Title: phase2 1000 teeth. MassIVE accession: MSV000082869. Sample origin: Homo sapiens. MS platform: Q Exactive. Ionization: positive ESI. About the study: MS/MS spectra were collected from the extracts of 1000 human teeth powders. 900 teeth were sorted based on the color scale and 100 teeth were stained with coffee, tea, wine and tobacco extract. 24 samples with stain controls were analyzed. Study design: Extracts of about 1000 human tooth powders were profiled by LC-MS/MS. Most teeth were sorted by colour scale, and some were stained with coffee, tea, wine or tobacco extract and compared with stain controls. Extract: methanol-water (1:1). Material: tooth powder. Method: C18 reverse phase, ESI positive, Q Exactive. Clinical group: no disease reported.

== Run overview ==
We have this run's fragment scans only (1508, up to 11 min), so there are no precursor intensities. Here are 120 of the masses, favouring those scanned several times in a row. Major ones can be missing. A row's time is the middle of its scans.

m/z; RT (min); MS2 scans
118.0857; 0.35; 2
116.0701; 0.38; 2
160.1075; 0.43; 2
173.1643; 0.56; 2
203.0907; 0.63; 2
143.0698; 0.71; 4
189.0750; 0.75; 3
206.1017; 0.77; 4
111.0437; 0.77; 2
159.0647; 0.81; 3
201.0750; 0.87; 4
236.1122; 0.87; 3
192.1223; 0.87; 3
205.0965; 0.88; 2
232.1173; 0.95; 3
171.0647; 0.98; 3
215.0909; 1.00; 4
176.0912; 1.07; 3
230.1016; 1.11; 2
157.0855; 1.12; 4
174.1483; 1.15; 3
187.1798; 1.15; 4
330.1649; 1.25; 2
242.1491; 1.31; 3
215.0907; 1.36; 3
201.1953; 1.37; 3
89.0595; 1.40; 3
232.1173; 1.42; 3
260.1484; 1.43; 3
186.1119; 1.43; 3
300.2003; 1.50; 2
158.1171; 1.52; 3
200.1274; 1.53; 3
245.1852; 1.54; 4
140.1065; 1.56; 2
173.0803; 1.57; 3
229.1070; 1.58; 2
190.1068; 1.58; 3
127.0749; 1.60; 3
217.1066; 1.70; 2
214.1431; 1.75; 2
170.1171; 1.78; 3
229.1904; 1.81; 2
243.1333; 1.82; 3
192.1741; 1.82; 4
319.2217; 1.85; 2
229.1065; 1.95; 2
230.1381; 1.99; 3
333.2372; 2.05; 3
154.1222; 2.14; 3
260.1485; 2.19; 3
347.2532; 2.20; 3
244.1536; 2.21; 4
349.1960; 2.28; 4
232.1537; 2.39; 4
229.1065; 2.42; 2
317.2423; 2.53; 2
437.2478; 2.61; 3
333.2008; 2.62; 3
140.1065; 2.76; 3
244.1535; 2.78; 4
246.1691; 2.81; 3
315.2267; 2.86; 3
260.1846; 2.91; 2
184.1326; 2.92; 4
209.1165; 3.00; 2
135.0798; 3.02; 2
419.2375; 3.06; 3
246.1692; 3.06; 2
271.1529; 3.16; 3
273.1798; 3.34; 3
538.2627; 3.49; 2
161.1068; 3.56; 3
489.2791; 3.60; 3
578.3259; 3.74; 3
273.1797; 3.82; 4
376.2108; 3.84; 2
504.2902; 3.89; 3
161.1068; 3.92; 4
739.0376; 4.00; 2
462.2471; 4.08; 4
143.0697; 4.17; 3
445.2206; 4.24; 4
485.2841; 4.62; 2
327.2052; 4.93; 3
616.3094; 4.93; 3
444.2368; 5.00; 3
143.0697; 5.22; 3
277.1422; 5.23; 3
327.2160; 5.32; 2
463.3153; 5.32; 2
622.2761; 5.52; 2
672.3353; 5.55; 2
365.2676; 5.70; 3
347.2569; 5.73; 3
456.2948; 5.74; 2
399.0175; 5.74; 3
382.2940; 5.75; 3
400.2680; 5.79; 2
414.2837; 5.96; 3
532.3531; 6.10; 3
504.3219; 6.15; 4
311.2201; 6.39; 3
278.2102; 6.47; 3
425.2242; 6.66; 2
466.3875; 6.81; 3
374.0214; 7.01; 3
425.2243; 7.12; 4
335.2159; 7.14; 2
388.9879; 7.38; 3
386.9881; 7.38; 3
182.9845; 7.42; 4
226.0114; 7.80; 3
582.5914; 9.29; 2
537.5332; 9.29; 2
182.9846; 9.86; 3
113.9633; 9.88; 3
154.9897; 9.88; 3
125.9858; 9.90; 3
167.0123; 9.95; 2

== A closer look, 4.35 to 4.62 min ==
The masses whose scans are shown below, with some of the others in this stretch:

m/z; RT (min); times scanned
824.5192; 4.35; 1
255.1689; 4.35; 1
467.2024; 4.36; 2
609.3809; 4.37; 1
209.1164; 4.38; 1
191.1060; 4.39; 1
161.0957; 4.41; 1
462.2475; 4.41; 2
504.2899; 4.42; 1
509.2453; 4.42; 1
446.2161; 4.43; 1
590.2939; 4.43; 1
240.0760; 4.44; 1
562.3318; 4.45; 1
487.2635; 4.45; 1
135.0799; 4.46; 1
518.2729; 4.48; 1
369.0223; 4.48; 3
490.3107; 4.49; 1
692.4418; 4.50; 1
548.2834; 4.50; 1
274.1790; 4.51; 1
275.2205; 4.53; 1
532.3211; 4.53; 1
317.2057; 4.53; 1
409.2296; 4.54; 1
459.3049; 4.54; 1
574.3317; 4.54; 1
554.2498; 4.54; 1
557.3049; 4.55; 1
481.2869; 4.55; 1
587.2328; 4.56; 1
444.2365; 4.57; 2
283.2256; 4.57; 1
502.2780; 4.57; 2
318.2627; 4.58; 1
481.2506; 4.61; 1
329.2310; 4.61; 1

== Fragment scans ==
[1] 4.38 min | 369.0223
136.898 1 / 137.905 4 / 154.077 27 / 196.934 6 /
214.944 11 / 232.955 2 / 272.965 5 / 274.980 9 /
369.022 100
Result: Reads as inorganic or metal-containing ion. Estimated probability 0.80.

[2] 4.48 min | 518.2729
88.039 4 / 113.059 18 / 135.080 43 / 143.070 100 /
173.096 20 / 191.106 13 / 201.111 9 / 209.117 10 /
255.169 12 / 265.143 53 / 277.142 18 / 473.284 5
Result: Peaks explained: 265.143 C15H21O4+, 143.070 C7H11O3+, 135.080 C9H11O+. C28H40NO8+; most likely C28H36O8 as [M+NH4]+. No structure assigned. Estimated probability 0.96. Likely class: Benzene and substituted derivatives.
Possible structures for C28H36O8 [M+NH4]+ (probability):
C=C(C)C(=O)OCC(O)COc1ccc(C(C)(C)c2ccc(OCC(O)COC(=O)CC)cc2)cc1 (in silico) 19%
C=CC(O)OCC(O)COc1ccc(C(C)(C)c2ccc(OCC(O)COC3OC3C=C)cc2)cc1 4%
other 77%

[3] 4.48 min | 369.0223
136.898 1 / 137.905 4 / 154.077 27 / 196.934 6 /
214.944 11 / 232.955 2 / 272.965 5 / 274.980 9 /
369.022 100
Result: Reads as inorganic or metal-containing ion. Estimated probability 0.80.

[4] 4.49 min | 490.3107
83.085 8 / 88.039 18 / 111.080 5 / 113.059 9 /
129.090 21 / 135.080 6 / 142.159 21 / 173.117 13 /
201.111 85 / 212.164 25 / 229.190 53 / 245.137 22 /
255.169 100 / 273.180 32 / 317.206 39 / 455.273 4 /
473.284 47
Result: Fragment formulas: 473.284 C23H41N2O8+, 317.206 C15H29N2O5+, 273.180 C13H25N2O4+, 255.169 C13H23N2O3+, 229.190 C12H25N2O2+, 201.111 C10H17O4+. Best ion formula, uncertain: C23H44N3O8+. Estimated probability 0.81. Likely class: Carboxylic acids and derivatives.

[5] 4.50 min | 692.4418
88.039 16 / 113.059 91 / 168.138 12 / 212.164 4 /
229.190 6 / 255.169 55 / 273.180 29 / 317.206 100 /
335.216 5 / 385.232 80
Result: Fragments: 385.232 C19H33N2O6+, 317.206 C15H29N2O5+, 113.059 C6H9O2+. C32H62N5O11+; most likely C32H58N4O11 as [M+NH4]+. No structure assigned. Estimated probability 0.84. Likely class: Carboxylic acids and derivatives.

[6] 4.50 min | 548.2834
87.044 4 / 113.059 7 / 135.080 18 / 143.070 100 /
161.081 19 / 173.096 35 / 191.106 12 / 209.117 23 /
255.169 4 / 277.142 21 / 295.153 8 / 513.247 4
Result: Fragments: 277.142 C16H21O4+, 209.117 C12H17O3+, 173.096 C12H13O+, 143.070 C7H11O3+. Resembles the [M+NH4]+ spectrum of {(Propane-2,2-diyl)bis[(4,1-phenylene)oxy]-2-hydroxypropane-3,1-diyl} bis(2-methylprop-2-enoate) (C=C(C)C(=O)OCC(O)COc1ccc(C(C)(C)c2ccc(OCC(O)COC(=O)C(=C)C)cc2)cc1, m/z 530.2748); the precursor differs by +H2O. That gives C29H42NO9+. The link is tentative.

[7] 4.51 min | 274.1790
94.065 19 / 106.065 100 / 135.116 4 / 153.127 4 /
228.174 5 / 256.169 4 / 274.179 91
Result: Peaks explained: 256.169 C17H22NO+, 228.174 C16H22N+, 153.127 C10H17O+, 135.116 C10H15+, 106.065 C7H8N+, 94.065 C6H8N+. C17H24NO2+; most likely C17H23NO2 as [M+H]+. No structure assigned. Estimated probability 0.86.

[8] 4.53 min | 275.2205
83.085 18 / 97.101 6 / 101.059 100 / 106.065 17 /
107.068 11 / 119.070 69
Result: Peaks explained: 119.070 C5H11O3+, 101.059 C5H9O2+, 97.101 C7H13+, 83.085 C6H11+. The ion is C15H31O4+. Estimated probability 0.96.

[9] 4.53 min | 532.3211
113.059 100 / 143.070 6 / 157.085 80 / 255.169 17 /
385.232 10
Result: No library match. Formula candidates: C25H46N3O9+, score 0.26. By mass alone: 157.085 C8H13O3+, 143.070 C7H11O3+, 113.059 C6H9O2+.

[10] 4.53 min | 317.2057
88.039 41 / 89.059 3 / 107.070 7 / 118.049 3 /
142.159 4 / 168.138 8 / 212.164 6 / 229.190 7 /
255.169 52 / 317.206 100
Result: Fragment formulas: 255.169 C13H23N2O3+, 168.138 C10H18NO+, 88.039 C3H6NO2+. Level 4: C15H29N2O5+.

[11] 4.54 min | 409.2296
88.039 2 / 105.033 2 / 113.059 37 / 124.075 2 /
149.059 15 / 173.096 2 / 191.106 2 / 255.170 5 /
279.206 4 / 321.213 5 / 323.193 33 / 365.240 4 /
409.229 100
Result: Peaks explained: 323.193 C15H28N2NaO4+, 321.213 C16H30N2NaO3+, 149.059 C9H9O2+, 113.059 C6H9O2+. C19H34N2NaO6+; most likely C19H34N2O6 as [M+Na]+. No structure assigned. Estimated probability 0.91.

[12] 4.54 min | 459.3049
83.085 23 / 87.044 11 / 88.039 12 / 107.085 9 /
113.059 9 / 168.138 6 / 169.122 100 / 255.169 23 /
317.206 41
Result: Fragment formulas: 317.206 C15H29N2O5+, 255.169 C13H23N2O3+, 169.122 C10H17O2+, 88.039 C3H6NO2+, 87.044 C4H7O2+, 83.085 C6H11+. Best ion formula, uncertain: C23H43N2O7+. Estimated probability 0.51.

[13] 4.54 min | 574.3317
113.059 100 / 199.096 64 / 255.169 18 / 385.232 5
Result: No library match. Formula candidates: C27H48N3O10+, score 0.18. By mass alone: 113.059 C6H9O2+.

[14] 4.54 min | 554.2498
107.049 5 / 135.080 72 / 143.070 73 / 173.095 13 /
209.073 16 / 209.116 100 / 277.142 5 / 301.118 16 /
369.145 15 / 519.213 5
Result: Assigned ions: 209.116 C12H17O3+, 209.073 C12H14ClO+, 143.070 C7H11O3+, 135.080 C9H11O+. C28H41ClNO8+; most likely C28H37ClO8 as [M+NH4]+. No structure assigned. Estimated probability 0.96. Likely class: Benzene and substituted derivatives.

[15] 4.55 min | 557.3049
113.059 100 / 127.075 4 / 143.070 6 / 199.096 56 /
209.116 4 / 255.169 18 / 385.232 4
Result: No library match. Formula candidates: C27H45N2O10+, score 0.82. If C27H45N2O10+: fragments: 255.169 C13H23N2O3+, 209.116 C12H17O3+, 199.096 C10H15O4+, 143.070 C7H11O3+, 127.075 C7H11O2+, 113.059 C6H9O2+.

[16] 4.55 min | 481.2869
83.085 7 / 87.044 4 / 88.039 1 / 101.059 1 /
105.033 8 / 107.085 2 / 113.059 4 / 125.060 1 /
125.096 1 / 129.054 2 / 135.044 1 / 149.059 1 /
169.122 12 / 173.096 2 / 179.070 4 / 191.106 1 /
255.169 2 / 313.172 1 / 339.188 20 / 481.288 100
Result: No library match. Formula candidates: C23H42N2NaO7+, score 0.21. By mass alone: 169.122 C10H17O2+, 129.054 C6H9O3+, 113.059 C6H9O2+, 87.044 C4H7O2+, 83.085 C6H11+.

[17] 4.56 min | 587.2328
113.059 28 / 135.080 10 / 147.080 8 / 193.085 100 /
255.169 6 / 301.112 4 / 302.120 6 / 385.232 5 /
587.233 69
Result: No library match. Formula candidates: C28H35N4O10+, score 0.20. By mass alone: 135.080 C9H11O+, 113.059 C6H9O2+.

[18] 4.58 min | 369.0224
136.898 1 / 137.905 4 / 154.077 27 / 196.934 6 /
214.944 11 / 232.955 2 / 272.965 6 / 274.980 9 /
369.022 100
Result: Reads as inorganic or metal-containing ion. Estimated probability 0.80.

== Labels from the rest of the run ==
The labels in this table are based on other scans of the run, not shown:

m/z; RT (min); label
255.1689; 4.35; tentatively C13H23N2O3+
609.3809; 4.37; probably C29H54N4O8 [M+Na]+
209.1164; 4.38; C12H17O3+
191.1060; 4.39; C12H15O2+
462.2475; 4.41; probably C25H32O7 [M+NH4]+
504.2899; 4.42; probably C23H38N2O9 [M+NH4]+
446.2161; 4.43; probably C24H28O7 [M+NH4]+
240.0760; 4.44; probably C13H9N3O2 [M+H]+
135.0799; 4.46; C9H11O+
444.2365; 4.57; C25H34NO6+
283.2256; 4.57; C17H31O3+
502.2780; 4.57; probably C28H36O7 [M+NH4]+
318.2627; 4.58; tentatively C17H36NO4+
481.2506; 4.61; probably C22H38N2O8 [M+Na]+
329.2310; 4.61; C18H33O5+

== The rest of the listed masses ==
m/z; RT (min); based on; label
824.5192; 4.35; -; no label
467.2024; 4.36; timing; probably [M+Na]+ of the molecule that gives 462.2475 (C25H32O7)
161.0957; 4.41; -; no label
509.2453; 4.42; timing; probably [M+Na]+ of the molecule that gives 504.2899 (C23H38N2O9)
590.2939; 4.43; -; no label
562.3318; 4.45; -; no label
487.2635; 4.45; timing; probably [M+H]+ of the molecule that gives 504.2899 (C23H38N2O9)
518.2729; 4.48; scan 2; probably C28H36O8 [M+NH4]+
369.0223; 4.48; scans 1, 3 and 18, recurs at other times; probably an inorganic or metal-containing ion (perhaps background, or a peak's tail)
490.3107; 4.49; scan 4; tentatively C23H44N3O8+
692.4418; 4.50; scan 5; probably C32H58N4O11 [M+NH4]+
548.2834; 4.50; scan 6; C29H42NO9+
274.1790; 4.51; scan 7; probably C17H23NO2 [M+H]+
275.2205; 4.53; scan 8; C15H31O4+
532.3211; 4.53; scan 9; no label
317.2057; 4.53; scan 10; C15H29N2O5+
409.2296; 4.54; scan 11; probably C19H34N2O6 [M+Na]+
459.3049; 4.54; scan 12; tentatively C23H43N2O7+
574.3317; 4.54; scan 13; no label
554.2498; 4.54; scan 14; probably C28H37ClO8 [M+NH4]+
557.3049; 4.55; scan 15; no label
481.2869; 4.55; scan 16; no label
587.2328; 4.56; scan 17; no label

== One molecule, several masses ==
- At 4.41 min, 2 masses probably come from one molecule, C25H32O7: 462.2475 [M+NH4]+ and 467.2024 [M+Na]+.
- At 4.42 min, 3 masses probably come from one molecule, C23H38N2O9: 504.2899 [M+NH4]+, 487.2635 [M+H]+ and 509.2453 [M+Na]+.